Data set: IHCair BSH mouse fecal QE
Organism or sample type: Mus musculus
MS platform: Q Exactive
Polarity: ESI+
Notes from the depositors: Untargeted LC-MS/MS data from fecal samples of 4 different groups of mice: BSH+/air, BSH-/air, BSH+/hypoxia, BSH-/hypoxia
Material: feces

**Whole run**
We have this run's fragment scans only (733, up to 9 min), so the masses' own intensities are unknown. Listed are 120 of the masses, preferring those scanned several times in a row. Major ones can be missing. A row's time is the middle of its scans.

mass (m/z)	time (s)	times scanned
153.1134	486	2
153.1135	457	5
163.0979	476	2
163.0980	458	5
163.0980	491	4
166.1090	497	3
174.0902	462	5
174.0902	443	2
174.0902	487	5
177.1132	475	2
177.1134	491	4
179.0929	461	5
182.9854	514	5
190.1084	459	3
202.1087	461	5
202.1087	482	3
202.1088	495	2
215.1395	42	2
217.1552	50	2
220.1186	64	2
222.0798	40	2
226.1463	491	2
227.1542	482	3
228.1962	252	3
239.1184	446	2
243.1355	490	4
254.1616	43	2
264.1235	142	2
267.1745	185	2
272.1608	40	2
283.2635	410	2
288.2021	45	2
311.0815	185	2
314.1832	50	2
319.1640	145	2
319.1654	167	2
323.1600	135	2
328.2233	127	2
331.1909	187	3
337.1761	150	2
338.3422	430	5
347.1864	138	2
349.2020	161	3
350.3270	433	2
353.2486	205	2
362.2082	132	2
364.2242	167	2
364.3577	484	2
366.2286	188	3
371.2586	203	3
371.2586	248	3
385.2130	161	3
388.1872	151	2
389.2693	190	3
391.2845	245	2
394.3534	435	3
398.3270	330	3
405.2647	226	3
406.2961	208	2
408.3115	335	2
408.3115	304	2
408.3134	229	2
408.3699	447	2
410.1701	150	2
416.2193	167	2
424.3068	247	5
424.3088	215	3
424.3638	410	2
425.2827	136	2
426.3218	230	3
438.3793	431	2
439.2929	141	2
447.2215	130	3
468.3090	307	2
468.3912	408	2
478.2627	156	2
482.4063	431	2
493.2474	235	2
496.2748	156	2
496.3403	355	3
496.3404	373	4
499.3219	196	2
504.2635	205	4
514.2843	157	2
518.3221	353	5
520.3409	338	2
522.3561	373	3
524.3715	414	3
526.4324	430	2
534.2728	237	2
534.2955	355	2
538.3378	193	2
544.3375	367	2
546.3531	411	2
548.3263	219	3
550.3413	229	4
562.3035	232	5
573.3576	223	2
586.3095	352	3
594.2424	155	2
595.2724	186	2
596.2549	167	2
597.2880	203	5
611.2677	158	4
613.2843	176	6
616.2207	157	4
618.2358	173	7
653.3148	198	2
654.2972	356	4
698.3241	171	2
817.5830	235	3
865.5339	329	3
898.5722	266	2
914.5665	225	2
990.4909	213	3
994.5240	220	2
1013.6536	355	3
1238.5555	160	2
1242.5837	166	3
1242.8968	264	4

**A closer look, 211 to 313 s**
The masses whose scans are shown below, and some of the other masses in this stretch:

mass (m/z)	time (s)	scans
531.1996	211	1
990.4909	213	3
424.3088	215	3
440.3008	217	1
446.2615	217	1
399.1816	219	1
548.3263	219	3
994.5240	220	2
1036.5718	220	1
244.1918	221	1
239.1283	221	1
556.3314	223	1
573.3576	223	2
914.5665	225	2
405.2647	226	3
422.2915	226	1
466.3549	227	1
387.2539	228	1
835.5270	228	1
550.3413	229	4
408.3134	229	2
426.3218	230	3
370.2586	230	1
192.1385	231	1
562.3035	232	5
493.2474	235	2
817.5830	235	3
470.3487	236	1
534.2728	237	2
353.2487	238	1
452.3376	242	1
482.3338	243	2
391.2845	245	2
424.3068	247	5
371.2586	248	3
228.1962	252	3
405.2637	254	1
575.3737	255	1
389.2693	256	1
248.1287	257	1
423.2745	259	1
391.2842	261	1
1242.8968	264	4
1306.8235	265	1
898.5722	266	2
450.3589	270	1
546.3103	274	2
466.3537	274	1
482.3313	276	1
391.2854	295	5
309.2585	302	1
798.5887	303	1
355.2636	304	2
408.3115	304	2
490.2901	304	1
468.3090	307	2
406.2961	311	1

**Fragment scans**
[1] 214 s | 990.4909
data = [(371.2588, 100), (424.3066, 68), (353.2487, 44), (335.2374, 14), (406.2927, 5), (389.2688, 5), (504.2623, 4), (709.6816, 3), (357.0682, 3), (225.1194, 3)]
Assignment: C48H80NO16S2+; most likely C24H38O8S as [2M+NH4]+. No structure assigned. Another ion of the same compound would help confirm this.
Assigned peaks: 389.2688 C24H37O4+; 371.2588 C24H35O3+; 353.2487 C24H33O2+; 335.2374 C24H31O+

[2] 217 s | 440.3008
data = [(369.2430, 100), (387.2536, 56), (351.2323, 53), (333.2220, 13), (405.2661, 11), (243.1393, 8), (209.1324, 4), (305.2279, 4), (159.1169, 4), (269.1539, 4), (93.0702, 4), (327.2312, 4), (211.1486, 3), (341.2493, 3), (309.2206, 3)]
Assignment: C24H42NO6+; most likely C24H38O6 as [M+NH4]+. No structure assigned. Class: Steroids and steroid derivatives.
Possible structures for C24H38O6 [M+NH4]+ (probability): CC(CCC(=O)O)C1CCC2C3C(=O)C(O)C4CC(O)CCC4(C)C3CC(O)C12C: 15%; CC(CCC(=O)O)C1CCC2C3C(O)CC4CC(O)CCC4(C)C3C(=O)C(O)C12C: 11%; CC(CCC(=O)O)C1CCC2C3C(O)CC4CC(=O)C(O)CC4(C)C3CC(O)C12C: 5%; something else: 69%
Assigned peaks: 405.2661 C24H37O5+ loss of H2O + NH3; 387.2536 C24H35O4+ loss of 2 H2O + NH3; 369.2430 C24H33O3+; 351.2323 C24H31O2+; 305.2279 C23H29+; 209.1324 C16H17+

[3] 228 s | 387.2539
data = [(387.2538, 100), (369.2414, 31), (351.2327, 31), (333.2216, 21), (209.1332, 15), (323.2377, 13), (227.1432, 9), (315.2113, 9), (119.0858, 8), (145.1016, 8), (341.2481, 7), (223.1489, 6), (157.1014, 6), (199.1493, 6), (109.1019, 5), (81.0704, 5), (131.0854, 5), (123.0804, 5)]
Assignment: Composition C24H35O4+; not identified further. Possibly formed in the source.
Assigned peaks: 387.2538 C24H35O4+ precursor; 369.2414 C24H33O3+ loss of H2O; 351.2327 C24H31O2+ loss of 2 H2O; 341.2481 C23H33O2+ loss of CH2O2; 333.2216 C24H29O+ loss of 3 H2O; 323.2377 C23H31O+ loss of CH2O2 + H2O; 315.2113 C24H27+; 227.1432 C16H19O+; 223.1489 C17H19+; 209.1332 C16H17+; 199.1493 C15H19+; 157.1014 C12H13+; 145.1016 C11H13+; 131.0854 C10H11+; 123.0804 C8H11O+; 119.0858 C9H11+; 109.1019 C8H13+; 81.0704 C6H9+

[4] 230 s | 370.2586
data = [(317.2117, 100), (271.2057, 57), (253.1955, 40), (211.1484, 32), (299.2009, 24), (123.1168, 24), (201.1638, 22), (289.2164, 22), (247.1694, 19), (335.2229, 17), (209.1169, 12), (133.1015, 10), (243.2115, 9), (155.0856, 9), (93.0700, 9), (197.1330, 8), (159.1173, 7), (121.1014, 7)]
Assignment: C20H36NO5+; most likely C20H32O5 as [M+NH4]+. No structure assigned.
Assigned peaks: 335.2229 C20H31O4+ loss of H2O + NH3; 317.2117 C20H29O3+ loss of 2 H2O + NH3; 299.2009 C20H27O2+; 289.2164 C19H29O2+; 271.2057 C19H27O+; 253.1955 C19H25+; 243.2115 C18H27+; 209.1169 C12H17O3+; 201.1638 C15H21+; 197.1330 C15H17+; 159.1173 C12H15+; 155.0856 C12H11+; 133.1015 C10H13+; 123.1168 C9H15+; 121.1014 C9H13+; 93.0700 C7H9+

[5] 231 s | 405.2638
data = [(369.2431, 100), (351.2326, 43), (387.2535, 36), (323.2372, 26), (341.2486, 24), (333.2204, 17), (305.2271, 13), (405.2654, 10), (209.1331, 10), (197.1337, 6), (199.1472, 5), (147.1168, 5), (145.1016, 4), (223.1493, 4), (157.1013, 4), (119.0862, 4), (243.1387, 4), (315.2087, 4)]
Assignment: C24H36O5, [M+H]+: 3a-7,12-diketo-cholanic-acid or an isomer (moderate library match). CC(CCC(=O)O)C1CCC2C3C(=O)CC4CC(O)CCC4(C)C3CC(=O)C12C. (Lipids and lipid-like molecules > Steroids and steroid derivatives).
Assigned peaks: 405.2654 C24H37O5+ precursor; 387.2535 C24H35O4+ loss of H2O; 369.2431 C24H33O3+ loss of 2 H2O; 351.2326 C24H31O2+ loss of 3 H2O; 341.2486 C23H33O2+ loss of CH2O2 + H2O; 323.2372 C23H31O+; 305.2271 C23H29+; 243.1387 C16H19O2+; 209.1331 C16H17+; 197.1337 C15H17+; 157.1013 C12H13+; 147.1168 C11H15+; 145.1016 C11H13+; 119.0862 C9H11+

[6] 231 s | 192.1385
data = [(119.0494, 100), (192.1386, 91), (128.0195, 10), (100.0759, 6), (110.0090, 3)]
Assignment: Composition C12H18NO+; not identified further. Class: Benzene and substituted derivatives.
Assigned peaks: 192.1386 C12H18NO+ precursor; 119.0494 C8H7O+ loss of C4H11N; 100.0759 C5H10NO+ loss of C7H8

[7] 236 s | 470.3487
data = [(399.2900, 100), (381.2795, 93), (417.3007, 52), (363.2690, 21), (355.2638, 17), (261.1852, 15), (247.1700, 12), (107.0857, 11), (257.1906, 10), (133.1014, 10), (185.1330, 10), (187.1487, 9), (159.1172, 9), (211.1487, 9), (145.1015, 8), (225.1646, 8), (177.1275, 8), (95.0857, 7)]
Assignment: C26H48NO6+; most likely C26H44O6 as [M+NH4]+. No structure assigned. Class: Steroids and steroid derivatives.
Possible structures for C26H44O6 [M+NH4]+ (probability): CCC1C(O)C2C(CC(O)C3(C)C2CC(O)C3C(C)CCC(=O)O)C2(C)CCC(O)CC12: 10%; CCC1C(O)C2C(CC(O)C3(C)C(CCC(CO)C(=O)O)CCC23)C2(C)CCC(O)CC12: 3%; CCC1C(O)C2C(CC(O)C3(C)C(C(C)CC(O)C(=O)O)CCC23)C2(C)CCC(O)CC12: 3%; CC(O)C1C(O)C2C(CC(O)C3(C)C(C(C)CCC(=O)O)CCC23)C2(C)CCC(O)CC12 (in silico): 3%; something else: 81%
Assigned peaks: 417.3007 C26H41O4+ loss of 2 H2O + NH3; 399.2900 C26H39O3+; 381.2795 C26H37O2+; 355.2638 C24H35O2+; 257.1906 C18H25O+; 247.1700 C16H23O2+; 225.1646 C17H21+; 211.1487 C16H19+; 187.1487 C14H19+; 185.1330 C14H17+; 177.1275 C12H17O+; 159.1172 C12H15+; 145.1015 C11H13+; 133.1014 C10H13+; 107.0857 C8H11+; 95.0857 C7H11+

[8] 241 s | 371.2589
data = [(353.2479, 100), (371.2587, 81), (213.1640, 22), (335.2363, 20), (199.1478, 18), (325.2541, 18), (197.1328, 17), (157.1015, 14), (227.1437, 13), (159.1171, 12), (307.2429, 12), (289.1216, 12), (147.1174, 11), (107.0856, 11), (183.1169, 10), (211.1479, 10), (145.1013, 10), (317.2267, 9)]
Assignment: Composition C24H35O3+; not identified further. Possibly formed in the source.
Assigned peaks: 371.2587 C24H35O3+ precursor; 353.2479 C24H33O2+ loss of H2O; 335.2363 C24H31O+ loss of 2 H2O; 325.2541 C23H33O+ loss of CH2O2; 317.2267 C24H29+ loss of 3 H2O; 307.2429 C23H31+ loss of CH2O2 + H2O; 227.1437 C16H19O+; 213.1640 C16H21+; 211.1479 C16H19+; 199.1478 C15H19+; 197.1328 C15H17+; 183.1169 C14H15+; 159.1171 C12H15+; 157.1015 C12H13+; 147.1174 C11H15+; 145.1013 C11H13+; 107.0856 C8H11+

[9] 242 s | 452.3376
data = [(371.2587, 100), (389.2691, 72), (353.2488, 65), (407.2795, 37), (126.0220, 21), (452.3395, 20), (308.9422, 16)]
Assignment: C26H46NO5+; most likely C26H42O5 as [M+NH4]+. No structure assigned. Class: Steroids and steroid derivatives.
Possible structures for C26H42O5 [M+NH4]+ (probability): CCOC(=O)CCC(C)C1CCC2C3C(O)CC4CC(O)CCC4(C)C3CC(=O)C12C (in silico): 14%; something else: 86%
Assigned peaks: 452.3395 C26H46NO5+ precursor; 407.2795 C24H39O5+ loss of C2H7N; 389.2691 C24H37O4+; 371.2587 C24H35O3+; 353.2488 C24H33O2+

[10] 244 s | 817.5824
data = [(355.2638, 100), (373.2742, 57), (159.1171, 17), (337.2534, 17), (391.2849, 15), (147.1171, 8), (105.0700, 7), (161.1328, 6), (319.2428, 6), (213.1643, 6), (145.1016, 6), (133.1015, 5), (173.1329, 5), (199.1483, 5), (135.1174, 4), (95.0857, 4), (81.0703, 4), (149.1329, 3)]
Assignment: Composition C48H81O10+; not identified further. Class: Steroids and steroid derivatives.
Assigned peaks: 391.2849 C24H39O4+; 373.2742 C24H37O3+; 355.2638 C24H35O2+; 337.2534 C24H33O+; 319.2428 C24H31+; 213.1643 C16H21+; 199.1483 C15H19+; 173.1329 C13H17+; 161.1328 C12H17+; 159.1171 C12H15+; 147.1171 C11H15+; 145.1016 C11H13+; 135.1174 C10H15+; 133.1015 C10H13+; 105.0700 C8H9+

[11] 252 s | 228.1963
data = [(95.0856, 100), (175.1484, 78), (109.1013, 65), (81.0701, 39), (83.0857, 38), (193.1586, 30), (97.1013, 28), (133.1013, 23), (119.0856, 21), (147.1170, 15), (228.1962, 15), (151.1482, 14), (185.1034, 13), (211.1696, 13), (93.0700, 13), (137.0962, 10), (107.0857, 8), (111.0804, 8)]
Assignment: Composition C13H26NO2+; not identified further. Class: Fatty Acyls.
Assigned peaks: 228.1962 C13H26NO2+ precursor; 211.1696 C13H23O2+ loss of NH3; 193.1586 C13H21O+ loss of H2O + NH3; 175.1484 C13H19+ loss of 2 H2O + NH3; 151.1482 C11H19+ loss of C2H7NO2; 147.1170 C11H15+; 133.1013 C10H13+; 119.0856 C9H11+; 111.0804 C7H11O+; 109.1013 C8H13+; 107.0857 C8H11+; 97.1013 C7H13+; 95.0856 C7H11+; 93.0700 C7H9+; 83.0857 C6H11+; 81.0701 C6H9+

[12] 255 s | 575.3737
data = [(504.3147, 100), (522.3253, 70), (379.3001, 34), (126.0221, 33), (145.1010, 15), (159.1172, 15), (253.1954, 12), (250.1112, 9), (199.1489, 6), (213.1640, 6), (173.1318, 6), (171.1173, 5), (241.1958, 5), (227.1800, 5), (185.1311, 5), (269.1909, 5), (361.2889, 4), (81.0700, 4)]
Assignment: Level 3: related to the [M+NH4]+ ion of trihydroxycholestanoic acid, CC(CCCC(C)C1CCC2C3C(O)CC4CC(O)CCC4(C)C3CC(O)C12C)C(=O)O, with +C2H5NO2S (+107.0041 Da). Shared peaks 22, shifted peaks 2. Likely C29H51NO7S, observed as [M+NH4]+. Likely change: taurine added as an amide. The formula is firmer than the structure.
Assigned peaks: 522.3253 C29H48NO5S+ loss of 2 H2O + NH3; 504.3147 C29H46NO4S+; 253.1954 C19H25+; 241.1958 C18H25+; 227.1800 C17H23+; 213.1640 C16H21+; 199.1489 C15H19+; 173.1318 C13H17+; 171.1173 C13H15+; 159.1172 C12H15+; 145.1010 C11H13+; 81.0700 C6H9+

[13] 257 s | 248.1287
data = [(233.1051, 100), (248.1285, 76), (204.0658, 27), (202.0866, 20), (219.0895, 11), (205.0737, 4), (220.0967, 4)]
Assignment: C14H18NO3+; most likely C14H17NO3 as [M+H]+. No structure assigned.
Assigned peaks: 248.1285 C14H18NO3+ precursor; 233.1051 C13H15NO3+•; 219.0895 C12H13NO3+•; 204.0658 C11H10NO3+ loss of C3H8; 202.0866 C12H12NO2+ loss of C2H6O

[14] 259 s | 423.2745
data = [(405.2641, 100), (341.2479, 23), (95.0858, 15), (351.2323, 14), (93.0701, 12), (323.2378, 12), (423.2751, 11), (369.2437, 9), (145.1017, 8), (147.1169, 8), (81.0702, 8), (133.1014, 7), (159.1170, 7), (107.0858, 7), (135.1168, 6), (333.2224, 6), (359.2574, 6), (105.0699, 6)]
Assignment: C24H39O6+; most likely C24H38O6 as [M+H]+. No structure assigned.
Assigned peaks: 423.2751 C24H39O6+ precursor; 405.2641 C24H37O5+ loss of H2O; 369.2437 C24H33O3+ loss of 3 H2O; 359.2574 C23H35O3+ loss of CH2O2 + H2O; 351.2323 C24H31O2+; 341.2479 C23H33O2+; 333.2224 C24H29O+; 323.2378 C23H31O+; 159.1170 C12H15+; 147.1169 C11H15+; 145.1017 C11H13+; 135.1168 C10H15+; 133.1014 C10H13+; 107.0858 C8H11+; 105.0699 C8H9+; 95.0858 C7H11+; 93.0701 C7H9+; 81.0702 C6H9+

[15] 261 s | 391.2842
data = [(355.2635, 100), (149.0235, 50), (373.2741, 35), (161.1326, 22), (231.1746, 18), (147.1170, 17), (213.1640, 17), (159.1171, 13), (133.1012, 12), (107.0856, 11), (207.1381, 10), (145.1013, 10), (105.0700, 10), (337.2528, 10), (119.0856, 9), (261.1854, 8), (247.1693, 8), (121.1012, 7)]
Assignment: Composition C24H39O4+; not identified further. Class: Steroids and steroid derivatives.
Assigned peaks: 373.2741 C24H37O3+ loss of H2O; 355.2635 C24H35O2+ loss of 2 H2O; 337.2528 C24H33O+ loss of 3 H2O; 261.1854 C17H25O2+; 247.1693 C16H23O2+; 231.1746 C16H23O+; 213.1640 C16H21+; 207.1381 C13H19O2+; 161.1326 C12H17+; 159.1171 C12H15+; 149.0235 C8H5O3+; 147.1170 C11H15+; 145.1013 C11H13+; 133.1012 C10H13+; 121.1012 C9H13+; 119.0856 C9H11+; 107.0856 C8H11+; 105.0700 C8H9+

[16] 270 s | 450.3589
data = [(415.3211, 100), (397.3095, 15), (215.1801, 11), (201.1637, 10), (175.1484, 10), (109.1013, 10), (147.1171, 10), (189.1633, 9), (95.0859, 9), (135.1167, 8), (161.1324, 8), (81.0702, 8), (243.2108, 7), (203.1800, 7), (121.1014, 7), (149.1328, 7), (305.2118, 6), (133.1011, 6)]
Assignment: Composition C27H48NO4+; not identified further. Class: Steroids and steroid derivatives.
Assigned peaks: 415.3211 C27H43O3+ loss of H2O + NH3; 397.3095 C27H41O2+ loss of 2 H2O + NH3; 305.2118 C19H29O3+; 243.2108 C18H27+; 215.1801 C16H23+; 203.1800 C15H23+; 201.1637 C15H21+; 189.1633 C14H21+; 175.1484 C13H19+; 161.1324 C12H17+; 149.1328 C11H17+; 147.1171 C11H15+; 135.1167 C10H15+; 133.1011 C10H13+; 121.1014 C9H13+; 109.1013 C8H13+; 95.0859 C7H11+; 81.0702 C6H9+

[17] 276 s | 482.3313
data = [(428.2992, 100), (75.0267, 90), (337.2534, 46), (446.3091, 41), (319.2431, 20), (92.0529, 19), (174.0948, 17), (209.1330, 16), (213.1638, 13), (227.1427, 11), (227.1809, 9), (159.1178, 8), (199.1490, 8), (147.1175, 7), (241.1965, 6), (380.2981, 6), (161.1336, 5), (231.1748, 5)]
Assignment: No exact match. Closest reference: Met-CA, CSCCC(NC(=O)CCC(C)C1CCC2C3C(O)CC4CC(O)CCC4(C)C3CC(O)C12C)C(=O)O ([M+H]+ 540.3353), shifted by -58.0055 (-C2H2O2). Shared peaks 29, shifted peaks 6. So [M+H]+ of C27H47NO4S. Treat the relationship as a lead only.
Assigned peaks: 446.3091 C27H44NO2S+ loss of 2 H2O; 428.2992 C27H42NOS+ loss of 3 H2O; 380.2981 C23H42NOS+; 337.2534 C24H33O+; 319.2431 C24H31+; 241.1965 C18H25+; 227.1427 C16H19O+; 213.1638 C16H21+; 209.1330 C16H17+; 199.1490 C15H19+; 174.0948 C8H16NOS+; 161.1336 C12H17+; 159.1178 C12H15+; 147.1175 C11H15+; 92.0529 C3H10NS+; 75.0267 C3H7S+

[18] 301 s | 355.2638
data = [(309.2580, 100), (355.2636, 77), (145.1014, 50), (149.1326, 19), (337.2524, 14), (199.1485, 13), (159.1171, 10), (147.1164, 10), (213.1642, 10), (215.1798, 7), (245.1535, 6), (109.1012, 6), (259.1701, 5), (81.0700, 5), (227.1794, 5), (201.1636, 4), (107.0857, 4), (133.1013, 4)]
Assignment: Composition C24H35O2+; not identified further. Class: Steroids and steroid derivatives. Possibly formed in the source.
Assigned peaks: 355.2636 C24H35O2+ precursor; 337.2524 C24H33O+ loss of H2O; 309.2580 C23H33+ loss of CH2O2; 259.1701 C17H23O2+ loss of C7H12; 245.1535 C16H21O2+; 227.1794 C17H23+; 215.1798 C16H23+; 213.1642 C16H21+; 201.1636 C15H21+; 199.1485 C15H19+; 159.1171 C12H15+; 149.1326 C11H17+; 147.1164 C11H15+; 145.1014 C11H13+; 109.1012 C8H13+; 107.0857 C8H11+; 81.0700 C6H9+

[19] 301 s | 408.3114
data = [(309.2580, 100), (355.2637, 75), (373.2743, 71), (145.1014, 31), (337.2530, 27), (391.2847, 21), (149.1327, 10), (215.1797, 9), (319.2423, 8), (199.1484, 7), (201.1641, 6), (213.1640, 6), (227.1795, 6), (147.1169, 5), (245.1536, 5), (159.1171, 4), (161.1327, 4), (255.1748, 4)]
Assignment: C24H38O4, [M+NH4]+: 12-Ketolithocholic acid or an isomer (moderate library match). CC(CCC(=O)O)C1CCC2C3CCC4CC(O)CCC4(C)C3CC(=O)C12C. Compound class: Lipids and lipid-like molecules > Steroids and steroid derivatives.
Assigned peaks: 391.2847 C24H39O4+ loss of NH3; 373.2743 C24H37O3+ loss of H2O + NH3; 355.2637 C24H35O2+ loss of 2 H2O + NH3; 337.2530 C24H33O+; 309.2580 C23H33+; 215.1797 C16H23+; 213.1640 C16H21+; 201.1641 C15H21+; 199.1484 C15H19+; 161.1327 C12H17+; 159.1171 C12H15+; 149.1327 C11H17+; 147.1169 C11H15+; 145.1014 C11H13+

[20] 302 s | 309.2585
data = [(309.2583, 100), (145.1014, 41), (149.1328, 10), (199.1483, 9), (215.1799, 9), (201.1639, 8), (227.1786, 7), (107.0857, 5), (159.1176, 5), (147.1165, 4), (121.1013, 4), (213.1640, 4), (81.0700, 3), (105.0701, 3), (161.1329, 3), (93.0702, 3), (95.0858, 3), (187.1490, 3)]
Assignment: Composition C23H33+; not identified further. Possibly formed in the source.
Assigned peaks: 309.2583 C23H33+ precursor; 227.1786 C17H23+ loss of C6H10; 215.1799 C16H23+ loss of C7H10; 213.1640 C16H21+ loss of C7H12; 201.1639 C15H21+; 199.1483 C15H19+; 187.1490 C14H19+; 161.1329 C12H17+; 159.1176 C12H15+; 149.1328 C11H17+; 147.1165 C11H15+; 145.1014 C11H13+; 121.1013 C9H13+; 107.0857 C8H11+; 105.0701 C8H9+; 95.0858 C7H11+; 93.0702 C7H9+; 81.0700 C6H9+

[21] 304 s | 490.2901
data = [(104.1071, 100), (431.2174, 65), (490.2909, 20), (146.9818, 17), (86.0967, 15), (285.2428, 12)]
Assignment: Lipid LPC 14:0 (C22H46NO7P, [M+Na]+), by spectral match. Belongs to lysophosphatidylcholine.
Assigned peaks: 490.2909 C22H46NNaO7P+ precursor; 431.2174 C19H37NaO7P+ loss of C3H9N; 285.2428 C17H33O3+; 146.9818 C2H5NaO4P+; 104.1071 C5H14NO+; 86.0967 C5H12N+

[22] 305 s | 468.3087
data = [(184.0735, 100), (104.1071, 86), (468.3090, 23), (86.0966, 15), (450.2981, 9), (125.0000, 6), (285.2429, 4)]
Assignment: Appears at about the same time as scan 21, and together they fit one molecule, C22H46NO7P, as [M+Na]+ there and [M+H]+ here. [M+H]+ of LPC 14:0, C22H46NO7P (rule-based lipid annotation).
Assigned peaks: 468.3090 C22H47NO7P+ precursor; 450.2981 C22H45NO6P+ loss of H2O; 184.0735 C5H15NO4P+; 125.0000 C2H6O4P+; 104.1071 C5H14NO+; 86.0966 C5H12N+

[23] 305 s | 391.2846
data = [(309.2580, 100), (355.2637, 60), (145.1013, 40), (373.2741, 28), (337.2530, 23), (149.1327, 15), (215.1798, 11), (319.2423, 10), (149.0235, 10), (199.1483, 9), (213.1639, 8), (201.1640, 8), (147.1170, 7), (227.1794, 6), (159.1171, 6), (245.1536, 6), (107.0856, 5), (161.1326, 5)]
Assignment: Neutral formula C24H38O4 ([M+H]+); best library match 12-Ketolithocholic acid, SMILES OC(=O)CCC(C)C1CCC2C3CCC4CC(O)CCC4(C)C3CC(=O)C12C. Stereochemistry is not determined.
Assigned peaks: 373.2741 C24H37O3+ loss of H2O; 355.2637 C24H35O2+ loss of 2 H2O; 337.2530 C24H33O+ loss of 3 H2O; 319.2423 C24H31+; 309.2580 C23H33+; 245.1536 C16H21O2+; 227.1794 C17H23+; 215.1798 C16H23+; 213.1639 C16H21+; 201.1640 C15H21+; 199.1483 C15H19+; 161.1326 C12H17+; 159.1171 C12H15+; 149.1327 C11H17+; 147.1170 C11H15+; 145.1013 C11H13+; 107.0856 C8H11+

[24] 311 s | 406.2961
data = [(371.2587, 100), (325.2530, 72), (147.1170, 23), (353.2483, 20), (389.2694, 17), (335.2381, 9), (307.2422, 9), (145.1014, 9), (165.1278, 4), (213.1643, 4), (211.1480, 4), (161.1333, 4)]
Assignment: Composition C24H40NO4+; not identified further. Class: Steroids and steroid derivatives.
Assigned peaks: 389.2694 C24H37O4+ loss of NH3; 371.2587 C24H35O3+ loss of H2O + NH3; 353.2483 C24H33O2+ loss of 2 H2O + NH3; 335.2381 C24H31O+; 325.2530 C23H33O+; 307.2422 C23H31+; 147.1170 C11H15+; 145.1014 C11H13+

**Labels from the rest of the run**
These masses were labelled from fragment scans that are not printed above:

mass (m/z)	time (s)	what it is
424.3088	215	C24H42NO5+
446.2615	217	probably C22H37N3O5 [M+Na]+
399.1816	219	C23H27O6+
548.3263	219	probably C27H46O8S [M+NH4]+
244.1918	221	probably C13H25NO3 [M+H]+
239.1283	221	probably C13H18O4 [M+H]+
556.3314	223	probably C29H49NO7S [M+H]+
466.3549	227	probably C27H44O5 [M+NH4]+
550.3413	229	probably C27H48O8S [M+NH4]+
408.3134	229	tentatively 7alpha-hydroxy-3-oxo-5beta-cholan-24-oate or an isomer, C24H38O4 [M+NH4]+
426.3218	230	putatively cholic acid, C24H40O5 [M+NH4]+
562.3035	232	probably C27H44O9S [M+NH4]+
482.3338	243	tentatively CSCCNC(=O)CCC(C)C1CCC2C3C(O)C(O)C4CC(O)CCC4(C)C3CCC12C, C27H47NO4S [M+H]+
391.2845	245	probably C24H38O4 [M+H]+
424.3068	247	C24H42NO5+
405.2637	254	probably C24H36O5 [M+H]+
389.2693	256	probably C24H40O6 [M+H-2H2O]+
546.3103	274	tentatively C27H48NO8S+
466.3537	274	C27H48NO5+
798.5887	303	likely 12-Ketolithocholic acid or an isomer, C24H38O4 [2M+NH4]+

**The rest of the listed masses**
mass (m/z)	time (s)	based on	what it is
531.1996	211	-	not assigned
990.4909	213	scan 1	probably C24H38O8S [2M+NH4]+
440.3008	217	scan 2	probably C24H38O6 [M+NH4]+
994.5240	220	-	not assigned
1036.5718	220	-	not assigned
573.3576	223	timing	probably [M+NH4]+ of the molecule that gives 556.3314 (C29H49NO7S)
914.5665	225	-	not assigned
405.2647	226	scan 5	tentatively 3a-7,12-diketo-cholanic-acid or an isomer, C24H36O5 [M+H]+
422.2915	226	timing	probably [M+NH4]+ of the molecule that gives 405.2647 (tentatively 3a-7,12-diketo-cholanic-acid or an isomer)
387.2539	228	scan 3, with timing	probably [M+H-H2O]+ of the molecule that gives 405.2647 (tentatively 3a-7,12-diketo-cholanic-acid or an isomer)
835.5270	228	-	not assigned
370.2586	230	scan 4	probably C20H32O5 [M+NH4]+
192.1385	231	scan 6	C12H18NO+
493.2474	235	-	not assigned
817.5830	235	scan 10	C48H81O10+
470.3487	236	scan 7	probably C26H44O6 [M+NH4]+
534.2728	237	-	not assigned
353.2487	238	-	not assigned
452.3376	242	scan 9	probably C26H42O5 [M+NH4]+
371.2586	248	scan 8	C24H35O3+
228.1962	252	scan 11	C13H26NO2+
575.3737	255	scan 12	probably C29H51NO7S [M+NH4]+
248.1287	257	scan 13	probably C14H17NO3 [M+H]+
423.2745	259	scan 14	probably C24H38O6 [M+H]+
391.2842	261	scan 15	C24H39O4+
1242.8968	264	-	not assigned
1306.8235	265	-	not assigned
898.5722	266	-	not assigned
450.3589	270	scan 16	C27H48NO4+
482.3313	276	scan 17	probably C27H47NO4S [M+H]+
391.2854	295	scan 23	putatively 12-Ketolithocholic acid, C24H38O4 [M+H]+
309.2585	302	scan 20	probably C23H33+
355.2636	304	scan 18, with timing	probably [M+H-2H2O]+ of the molecule that gives 798.5887 (likely 12-Ketolithocholic acid or an isomer)
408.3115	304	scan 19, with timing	probably [M+NH4]+ of the molecule that gives 798.5887 (likely 12-Ketolithocholic acid or an isomer)
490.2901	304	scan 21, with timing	probably [M+Na]+ of the molecule that gives 468.3090 (LPC 14:0)
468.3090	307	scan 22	LPC 14:0, C22H46NO7P [M+H]+
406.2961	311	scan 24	C24H40NO4+

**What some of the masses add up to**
- At 223 s, 2 masses probably come from one molecule, C29H49NO7S: 556.3314 [M+H]+ and 573.3576 [M+NH4]+.
- At 226 s, 3 masses probably come from one molecule, tentatively 3a-7,12-diketo-cholanic-acid or an isomer (C24H36O5): 405.2647 [M+H]+, 422.2915 [M+NH4]+ and 387.2539 [M+H-H2O]+.
- At 303 s, 3 masses probably come from one molecule, likely 12-Ketolithocholic acid or an isomer (C24H38O4): 798.5887 [2M+NH4]+, 408.3115 [M+NH4]+ and 355.2636 [M+H-2H2O]+.
- At 307 s, 2 masses probably come from one molecule, LPC 14:0 (C22H46NO7P): 468.3090 [M+H]+ and 490.2901 [M+Na]+.